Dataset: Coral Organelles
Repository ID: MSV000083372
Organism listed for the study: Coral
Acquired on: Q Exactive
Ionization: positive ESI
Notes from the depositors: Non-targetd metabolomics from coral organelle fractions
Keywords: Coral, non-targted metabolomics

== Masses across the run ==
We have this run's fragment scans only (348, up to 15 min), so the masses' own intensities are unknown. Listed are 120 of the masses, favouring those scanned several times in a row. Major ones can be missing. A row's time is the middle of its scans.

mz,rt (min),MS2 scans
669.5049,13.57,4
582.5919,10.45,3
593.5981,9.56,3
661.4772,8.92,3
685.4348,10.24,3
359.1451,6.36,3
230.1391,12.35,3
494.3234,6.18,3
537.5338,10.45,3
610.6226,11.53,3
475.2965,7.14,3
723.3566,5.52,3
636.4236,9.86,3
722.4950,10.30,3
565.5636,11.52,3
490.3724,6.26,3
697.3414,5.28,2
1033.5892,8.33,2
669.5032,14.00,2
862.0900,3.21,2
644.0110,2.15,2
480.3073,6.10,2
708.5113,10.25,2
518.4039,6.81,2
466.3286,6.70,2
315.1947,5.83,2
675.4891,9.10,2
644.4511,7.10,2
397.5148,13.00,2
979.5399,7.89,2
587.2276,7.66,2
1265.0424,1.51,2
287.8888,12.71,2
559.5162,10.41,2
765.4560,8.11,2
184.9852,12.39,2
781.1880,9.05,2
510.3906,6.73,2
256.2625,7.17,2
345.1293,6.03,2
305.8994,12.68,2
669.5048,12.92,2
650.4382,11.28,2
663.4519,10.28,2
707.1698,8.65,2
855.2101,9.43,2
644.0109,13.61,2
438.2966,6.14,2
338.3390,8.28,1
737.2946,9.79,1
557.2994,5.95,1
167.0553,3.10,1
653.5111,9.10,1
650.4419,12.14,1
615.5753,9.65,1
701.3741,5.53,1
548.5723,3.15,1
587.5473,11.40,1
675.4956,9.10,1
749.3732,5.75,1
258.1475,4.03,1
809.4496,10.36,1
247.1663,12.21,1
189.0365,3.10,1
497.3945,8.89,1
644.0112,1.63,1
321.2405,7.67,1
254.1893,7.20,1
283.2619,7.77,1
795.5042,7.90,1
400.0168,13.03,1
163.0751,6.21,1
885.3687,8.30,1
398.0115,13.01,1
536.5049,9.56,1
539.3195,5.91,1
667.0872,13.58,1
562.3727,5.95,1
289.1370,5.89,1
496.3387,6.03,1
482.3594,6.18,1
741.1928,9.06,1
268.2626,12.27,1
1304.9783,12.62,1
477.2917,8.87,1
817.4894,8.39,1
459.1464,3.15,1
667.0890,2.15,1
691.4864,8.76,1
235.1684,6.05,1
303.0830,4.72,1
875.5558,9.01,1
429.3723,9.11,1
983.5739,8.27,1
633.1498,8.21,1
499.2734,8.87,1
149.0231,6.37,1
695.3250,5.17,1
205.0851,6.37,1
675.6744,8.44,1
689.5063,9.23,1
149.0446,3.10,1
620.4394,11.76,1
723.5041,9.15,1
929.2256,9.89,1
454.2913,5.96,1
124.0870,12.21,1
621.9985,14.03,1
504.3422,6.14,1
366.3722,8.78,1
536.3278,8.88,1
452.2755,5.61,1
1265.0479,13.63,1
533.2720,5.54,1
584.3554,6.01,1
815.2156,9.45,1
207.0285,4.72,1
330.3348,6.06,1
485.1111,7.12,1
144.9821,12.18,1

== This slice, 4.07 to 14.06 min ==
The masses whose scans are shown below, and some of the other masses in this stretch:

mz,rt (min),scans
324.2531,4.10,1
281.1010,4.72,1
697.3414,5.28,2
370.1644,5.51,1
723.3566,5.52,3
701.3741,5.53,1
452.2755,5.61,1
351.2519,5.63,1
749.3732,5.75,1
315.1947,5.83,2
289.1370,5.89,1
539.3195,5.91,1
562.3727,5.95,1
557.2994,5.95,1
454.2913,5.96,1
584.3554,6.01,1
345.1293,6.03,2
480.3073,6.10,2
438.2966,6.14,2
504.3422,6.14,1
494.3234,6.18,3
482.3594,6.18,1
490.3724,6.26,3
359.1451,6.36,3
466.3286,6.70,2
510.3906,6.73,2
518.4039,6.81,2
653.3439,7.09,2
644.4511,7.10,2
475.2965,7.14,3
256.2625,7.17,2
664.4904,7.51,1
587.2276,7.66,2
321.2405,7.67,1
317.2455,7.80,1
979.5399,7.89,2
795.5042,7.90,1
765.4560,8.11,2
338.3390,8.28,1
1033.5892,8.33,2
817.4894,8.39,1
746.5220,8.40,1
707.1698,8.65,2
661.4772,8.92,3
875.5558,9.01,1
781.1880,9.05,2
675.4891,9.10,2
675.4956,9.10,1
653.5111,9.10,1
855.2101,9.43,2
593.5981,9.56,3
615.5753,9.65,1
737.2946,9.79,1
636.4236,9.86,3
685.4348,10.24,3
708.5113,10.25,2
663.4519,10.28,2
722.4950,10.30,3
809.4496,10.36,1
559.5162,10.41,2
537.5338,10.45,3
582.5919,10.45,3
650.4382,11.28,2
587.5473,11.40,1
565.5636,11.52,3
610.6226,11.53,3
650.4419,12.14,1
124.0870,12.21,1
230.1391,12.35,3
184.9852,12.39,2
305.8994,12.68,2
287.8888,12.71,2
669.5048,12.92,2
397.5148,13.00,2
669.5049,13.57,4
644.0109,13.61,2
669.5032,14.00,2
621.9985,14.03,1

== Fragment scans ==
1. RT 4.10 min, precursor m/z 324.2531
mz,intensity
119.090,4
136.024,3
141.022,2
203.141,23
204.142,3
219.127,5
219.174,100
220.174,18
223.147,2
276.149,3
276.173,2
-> Composition C19H34NO3+; not identified further.
Peak assignments: m/z 219.174 C15H23O+

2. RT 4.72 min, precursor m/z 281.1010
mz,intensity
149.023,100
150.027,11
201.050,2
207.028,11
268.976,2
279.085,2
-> Ion formula probably C14H17O6+. This ion alone may not settle the call.
Peak assignments: m/z 149.023 C8H5O3+

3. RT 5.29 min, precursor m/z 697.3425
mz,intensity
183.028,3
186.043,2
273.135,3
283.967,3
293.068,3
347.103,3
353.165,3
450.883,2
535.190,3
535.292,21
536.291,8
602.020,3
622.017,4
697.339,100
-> Ion formula probably C33H54NaO14+. A better scan would help confirm this.

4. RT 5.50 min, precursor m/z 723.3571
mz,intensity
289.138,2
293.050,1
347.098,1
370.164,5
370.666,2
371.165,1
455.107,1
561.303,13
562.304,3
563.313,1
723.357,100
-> C35H56NaO14+; most likely C35H56O14 as [M+Na]+. No structure assigned.
Peak assignments: m/z 293.050 C10H13O10+; m/z 347.098 C14H19O10+; m/z 561.303 C29H46NaO9+; m/z 723.357 precursor

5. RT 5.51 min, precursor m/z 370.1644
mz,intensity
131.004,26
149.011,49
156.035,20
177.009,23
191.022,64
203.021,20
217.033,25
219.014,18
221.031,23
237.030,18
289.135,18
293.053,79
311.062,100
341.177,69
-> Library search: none. No formula scored well.

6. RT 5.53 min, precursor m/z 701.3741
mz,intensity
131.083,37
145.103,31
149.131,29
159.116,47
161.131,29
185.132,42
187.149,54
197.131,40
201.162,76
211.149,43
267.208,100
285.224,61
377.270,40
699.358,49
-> Appears at about the same time as scan 4, and together they fit one molecule, C35H56O14, as [M+Na]+ there and [M+H]+ here. That would make the ion C35H57O14+.

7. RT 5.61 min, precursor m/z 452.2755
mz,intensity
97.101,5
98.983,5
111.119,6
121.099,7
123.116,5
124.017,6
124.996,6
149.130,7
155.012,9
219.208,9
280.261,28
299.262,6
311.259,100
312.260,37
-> Fragments are those of a lysophosphatidylethanolamine. Mass fits LPE 16:1, C21H42NO7P, as [M+H]+.
Peak assignments: m/z 97.101 C7H13+; m/z 311.259 C19H35O3+

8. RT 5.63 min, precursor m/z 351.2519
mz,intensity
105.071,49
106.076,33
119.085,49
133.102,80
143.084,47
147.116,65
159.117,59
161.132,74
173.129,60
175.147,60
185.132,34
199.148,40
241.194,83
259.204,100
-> Ion formula probably C21H35O4+. This spectrum alone may not be enough to confirm it.

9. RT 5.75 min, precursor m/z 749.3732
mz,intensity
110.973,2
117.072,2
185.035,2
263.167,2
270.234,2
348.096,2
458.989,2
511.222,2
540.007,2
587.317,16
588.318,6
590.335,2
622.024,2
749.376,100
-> Ion formula probably C37H58NaO14+.

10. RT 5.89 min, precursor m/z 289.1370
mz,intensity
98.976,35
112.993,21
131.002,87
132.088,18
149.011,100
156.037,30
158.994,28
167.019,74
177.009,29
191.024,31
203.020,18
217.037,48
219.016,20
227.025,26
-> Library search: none. No formula scored well.

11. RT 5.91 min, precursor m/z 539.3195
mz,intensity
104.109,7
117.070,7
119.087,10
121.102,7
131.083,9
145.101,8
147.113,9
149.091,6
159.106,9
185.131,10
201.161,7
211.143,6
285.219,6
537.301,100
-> Ion formula probably C27H48NaO9+.

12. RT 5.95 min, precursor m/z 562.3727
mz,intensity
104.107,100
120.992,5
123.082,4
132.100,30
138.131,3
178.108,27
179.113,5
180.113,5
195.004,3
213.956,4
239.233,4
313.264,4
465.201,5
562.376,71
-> [M+H]+ of C32H51NO7; a weak lead is LDGCC 22:6, CCC=CCC=CCC=CCC=CCC=CCC=CCCC(=O)OCC(O)COC(OCC[N+](C)(C)C)C(=O)[O-] or something close to it. A better scan would help confirm this.
Peak assignments: m/z 104.107 C5H14NO+; m/z 178.108 C7H16NO4+; m/z 562.376 precursor

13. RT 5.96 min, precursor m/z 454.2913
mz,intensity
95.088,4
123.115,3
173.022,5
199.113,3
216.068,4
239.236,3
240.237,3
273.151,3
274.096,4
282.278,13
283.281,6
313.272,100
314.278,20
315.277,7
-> LPE 16:0, C21H44NO7P, [M+H]+; lysophosphatidylethanolamine by its class-specific fragments.
Peak assignments: m/z 173.022 C3H10O6P+

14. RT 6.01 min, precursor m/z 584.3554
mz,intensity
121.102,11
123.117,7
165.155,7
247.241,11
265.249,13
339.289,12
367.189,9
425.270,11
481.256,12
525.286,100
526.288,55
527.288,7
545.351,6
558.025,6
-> Comes out with scan 12, and together they fit one molecule, C32H51NO7, as [M+H]+ there and [M+Na]+ here. That would make the ion C32H51NNaO7+.

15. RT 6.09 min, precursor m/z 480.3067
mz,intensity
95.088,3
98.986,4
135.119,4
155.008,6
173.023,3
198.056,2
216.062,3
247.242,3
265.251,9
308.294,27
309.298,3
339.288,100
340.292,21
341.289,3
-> LPE 18:1, C23H46NO7P, [M+H]+; lysophosphatidylethanolamine by its class-specific fragments.
Peak assignments: m/z 308.294 C20H38NO+; m/z 339.288 C21H39O3+

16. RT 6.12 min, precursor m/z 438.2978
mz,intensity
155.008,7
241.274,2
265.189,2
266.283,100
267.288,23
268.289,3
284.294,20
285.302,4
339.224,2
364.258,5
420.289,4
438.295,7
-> C21H45NO6P+; most likely C21H44NO6P as [M+H]+. No structure assigned. Class: Glycerophospholipids.
Peak assignments: m/z 266.283 C18H36N+; m/z 284.294 C18H38NO+; m/z 438.295 precursor

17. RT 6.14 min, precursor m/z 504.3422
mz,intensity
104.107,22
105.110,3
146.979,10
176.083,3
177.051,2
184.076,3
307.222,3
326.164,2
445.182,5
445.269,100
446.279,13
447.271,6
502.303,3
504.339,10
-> Tentatively the lipid LPC O-16:0 (C24H52NO6P, [M+Na]+).
Peak assignments: m/z 104.107 C5H14NO+; m/z 445.269 C21H43NaO6P+ (C3H9N lost); m/z 504.339 precursor

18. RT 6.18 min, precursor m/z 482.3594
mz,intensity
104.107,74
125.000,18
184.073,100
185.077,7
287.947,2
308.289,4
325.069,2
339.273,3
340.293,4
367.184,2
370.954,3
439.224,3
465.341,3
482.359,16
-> Elutes with scan 17, and together they fit one molecule, C24H52NO6P, as [M+Na]+ there and [M+H]+ here. Probably LPC O-16:0, C24H52NO6P, as [M+H]+. A better scan would help confirm this.
Peak assignments: m/z 104.107 C5H14NO+; m/z 125.000 C2H6O4P+; m/z 184.073 C5H15NO4P+; m/z 482.359 precursor

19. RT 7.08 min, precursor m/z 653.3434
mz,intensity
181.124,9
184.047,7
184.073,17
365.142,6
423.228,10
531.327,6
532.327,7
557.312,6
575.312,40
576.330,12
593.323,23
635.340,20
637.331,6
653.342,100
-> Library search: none. No formula scored well. Losses from the precursor: C2H4O2 to 593.323.

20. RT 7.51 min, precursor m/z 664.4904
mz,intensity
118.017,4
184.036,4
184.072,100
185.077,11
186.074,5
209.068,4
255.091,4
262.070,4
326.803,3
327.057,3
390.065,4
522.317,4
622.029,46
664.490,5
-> phosphatidylcholine; PC 27:0; C35H70NO8P; [M+H]+. Only the total of carbons and double bonds is known.
Peak assignments: m/z 184.072 C5H15NO4P+; m/z 664.490 precursor

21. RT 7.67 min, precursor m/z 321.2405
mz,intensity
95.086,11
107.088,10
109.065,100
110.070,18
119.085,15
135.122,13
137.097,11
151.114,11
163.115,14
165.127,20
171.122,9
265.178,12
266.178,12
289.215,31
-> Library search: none. No formula scored well. Losses from the precursor: CH4O to 289.215, C4H8 to 265.178. By mass alone: 165.127 C11H17O+, 119.085 C9H11+, 109.065 C7H9O+, 95.086 C7H11+.

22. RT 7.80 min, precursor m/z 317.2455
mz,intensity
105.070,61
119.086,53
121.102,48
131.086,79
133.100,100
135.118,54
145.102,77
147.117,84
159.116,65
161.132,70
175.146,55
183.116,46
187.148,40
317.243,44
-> Ion formula probably C21H33O2+.
Peak assignments: m/z 105.070 C8H9+; m/z 119.086 C9H11+; m/z 121.102 C9H13+; m/z 131.086 C10H11+; m/z 135.118 C10H15+; m/z 145.102 C11H13+; m/z 147.117 C11H15+; m/z 159.116 C12H15+; m/z 187.148 C14H19+

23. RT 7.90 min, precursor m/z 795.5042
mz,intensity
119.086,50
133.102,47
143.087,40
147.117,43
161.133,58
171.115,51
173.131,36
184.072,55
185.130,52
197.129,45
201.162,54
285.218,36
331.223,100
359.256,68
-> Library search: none. No formula scored well. By mass alone: 161.133 C12H17+, 147.117 C11H15+, 119.086 C9H11+.

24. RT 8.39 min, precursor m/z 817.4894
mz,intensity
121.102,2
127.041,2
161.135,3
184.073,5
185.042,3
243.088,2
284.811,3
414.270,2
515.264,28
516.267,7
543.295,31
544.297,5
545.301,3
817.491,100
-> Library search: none. No formula scored well.

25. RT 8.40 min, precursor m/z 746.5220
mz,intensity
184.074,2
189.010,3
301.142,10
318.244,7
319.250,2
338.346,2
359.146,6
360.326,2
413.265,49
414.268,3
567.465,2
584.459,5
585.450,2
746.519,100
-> Tentatively the lipid HexCer 35:4;O3 (C41H73NO9, [M+Na]+). A better scan would help confirm this.
Peak assignments: m/z 301.142 C16H22NaO4+; m/z 318.244 C20H32NO2+; m/z 359.146 C18H24NaO6+; m/z 360.326 C24H42NO+; m/z 413.265 C24H38NaO4+; m/z 746.519 precursor

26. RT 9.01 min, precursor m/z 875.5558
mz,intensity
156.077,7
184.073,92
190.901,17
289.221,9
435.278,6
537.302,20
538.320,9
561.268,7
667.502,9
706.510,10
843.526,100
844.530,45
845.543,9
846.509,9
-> Ion formula probably C48H80N2O10P+. Class: Glycerophospholipids.
Peak assignments: m/z 184.073 C5H15NO4P+; m/z 435.278 C24H40N2O3P+; m/z 537.302 C32H44NO4P+•; m/z 843.526 C47H76N2O9P+ (CH4O lost); m/z 845.543 C47H78N2O9P+ (CH2O lost)

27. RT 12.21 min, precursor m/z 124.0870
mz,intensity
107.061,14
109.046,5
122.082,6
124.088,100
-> C6H10N3+; most likely C6H9N3 as [M+H]+. No structure assigned.
Possible structures for C6H9N3 [M+H]+ (probability): 0.31 benzene-1,3,5-triamine, Nc1cc(N)cc(N)c1; 0.18 benzene-1,2,4-triamine, Nc1ccc(N)c(N)c1; 0.51 something else
Peak assignments: m/z 107.061 C6H7N2+ (NH3 lost)

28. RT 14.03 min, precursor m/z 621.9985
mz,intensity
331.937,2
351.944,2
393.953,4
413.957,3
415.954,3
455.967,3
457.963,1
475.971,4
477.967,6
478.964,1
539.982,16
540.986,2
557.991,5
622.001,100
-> Reads as inorganic or metal-containing ion.

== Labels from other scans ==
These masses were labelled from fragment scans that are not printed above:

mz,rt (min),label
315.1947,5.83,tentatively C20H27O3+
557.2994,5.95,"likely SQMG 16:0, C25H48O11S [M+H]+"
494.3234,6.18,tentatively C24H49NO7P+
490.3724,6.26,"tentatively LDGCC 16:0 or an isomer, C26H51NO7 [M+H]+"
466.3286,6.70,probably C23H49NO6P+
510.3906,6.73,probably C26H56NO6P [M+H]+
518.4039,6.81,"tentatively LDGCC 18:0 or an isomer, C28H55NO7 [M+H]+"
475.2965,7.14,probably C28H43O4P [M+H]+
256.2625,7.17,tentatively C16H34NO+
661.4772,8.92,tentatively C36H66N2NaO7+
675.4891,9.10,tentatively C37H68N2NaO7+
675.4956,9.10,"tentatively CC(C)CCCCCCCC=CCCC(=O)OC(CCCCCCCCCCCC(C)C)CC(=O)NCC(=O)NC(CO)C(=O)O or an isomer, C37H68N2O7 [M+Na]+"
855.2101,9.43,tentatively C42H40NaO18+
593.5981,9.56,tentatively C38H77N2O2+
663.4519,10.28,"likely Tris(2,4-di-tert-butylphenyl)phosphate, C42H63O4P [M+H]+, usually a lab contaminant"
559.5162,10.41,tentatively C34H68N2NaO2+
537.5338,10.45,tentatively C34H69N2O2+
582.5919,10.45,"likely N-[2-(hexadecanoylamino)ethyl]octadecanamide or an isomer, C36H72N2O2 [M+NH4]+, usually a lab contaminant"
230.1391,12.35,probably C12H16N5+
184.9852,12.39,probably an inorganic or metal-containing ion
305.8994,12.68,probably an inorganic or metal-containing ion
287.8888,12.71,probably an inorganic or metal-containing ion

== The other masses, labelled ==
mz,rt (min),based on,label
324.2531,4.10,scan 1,C19H34NO3+
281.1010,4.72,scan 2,tentatively C14H17O6+
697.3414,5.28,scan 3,tentatively C33H54NaO14+
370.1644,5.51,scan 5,unlabelled
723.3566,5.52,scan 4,probably C35H56O14 [M+Na]+
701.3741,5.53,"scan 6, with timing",probably [M+H]+ of the molecule that gives 723.3566 (C35H56O14)
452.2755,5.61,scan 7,"LPE 16:1, C21H42NO7P [M+H]+"
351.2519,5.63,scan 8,tentatively C21H35O4+
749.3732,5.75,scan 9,tentatively C37H58NaO14+
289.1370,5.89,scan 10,unlabelled
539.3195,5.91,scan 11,tentatively C27H48NaO9+
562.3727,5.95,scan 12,"tentatively LDGCC 22:6 or an isomer, C32H51NO7 [M+H]+"
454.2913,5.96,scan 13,"LPE 16:0, C21H44NO7P [M+H]+"
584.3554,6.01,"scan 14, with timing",probably [M+Na]+ of the molecule that gives 562.3727 (tentatively LDGCC 22:6 or an isomer)
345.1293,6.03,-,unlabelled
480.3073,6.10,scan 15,"LPE 18:1, C23H46NO7P [M+H]+"
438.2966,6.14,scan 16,probably C21H44NO6P [M+H]+
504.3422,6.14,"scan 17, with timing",probably [M+Na]+ of the molecule that gives 482.3594 (likely LPC O-16:0)
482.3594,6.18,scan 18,"likely LPC O-16:0, C24H52NO6P [M+H]+"
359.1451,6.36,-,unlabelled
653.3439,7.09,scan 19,unlabelled
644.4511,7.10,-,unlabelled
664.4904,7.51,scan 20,"PC 27:0, C35H70NO8P [M+H]+"
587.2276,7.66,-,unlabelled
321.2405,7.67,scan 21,unlabelled
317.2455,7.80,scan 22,tentatively C21H33O2+
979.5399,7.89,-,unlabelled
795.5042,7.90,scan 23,unlabelled
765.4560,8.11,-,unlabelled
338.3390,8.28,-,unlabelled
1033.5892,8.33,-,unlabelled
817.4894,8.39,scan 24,unlabelled
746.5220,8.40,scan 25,"tentatively HexCer 35:4;O3, C41H73NO9 [M+Na]+"
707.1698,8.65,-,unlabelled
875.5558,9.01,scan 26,tentatively C48H80N2O10P+
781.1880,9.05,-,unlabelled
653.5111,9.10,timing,probably [M+H]+ of the molecule that gives 675.4956 (C37H68N2O7)
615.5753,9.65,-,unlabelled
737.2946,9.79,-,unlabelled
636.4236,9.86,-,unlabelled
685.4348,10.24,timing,"probably [M+Na]+ of the molecule that gives 663.4519 (likely Tris(2,4-di-tert-butylphenyl)phosphate), usually a lab contaminant"
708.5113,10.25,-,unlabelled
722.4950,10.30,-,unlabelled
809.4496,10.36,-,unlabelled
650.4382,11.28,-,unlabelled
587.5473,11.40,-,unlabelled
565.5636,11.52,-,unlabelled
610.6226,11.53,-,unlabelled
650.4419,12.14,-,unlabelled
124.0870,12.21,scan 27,probably C6H9N3 [M+H]+
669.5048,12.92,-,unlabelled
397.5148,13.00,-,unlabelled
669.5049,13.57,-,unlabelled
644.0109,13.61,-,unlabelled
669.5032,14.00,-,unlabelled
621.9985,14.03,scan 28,probably an inorganic or metal-containing ion

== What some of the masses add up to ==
- At 5.52 min, 2 masses probably come from one molecule, C35H56O14: 723.3566 [M+Na]+ and 701.3741 [M+H]+.
- At 5.95 min, 2 masses probably come from one molecule, tentatively LDGCC 22:6 or an isomer (C32H51NO7): 562.3727 [M+H]+ and 584.3554 [M+Na]+.
- At 6.18 min, 2 masses probably come from one molecule, likely LPC O-16:0 (C24H52NO6P): 482.3594 [M+H]+ and 504.3422 [M+Na]+.
- At 9.10 min, 2 masses probably come from one molecule, tentatively CC(C)CCCCCCCC=CCCC(=O)OC(CCCCCCCCCCCC(C)C)CC(=O)NCC(=O)NC(CO)C(=O)O or an isomer (C37H68N2O7): 675.4956 [M+Na]+ and 653.5111 [M+H]+.
- At 10.28 min, 2 masses probably come from one molecule, likely Tris(2,4-di-tert-butylphenyl)phosphate (C42H63O4P), usually a lab contaminant: 663.4519 [M+H]+ and 685.4348 [M+Na]+.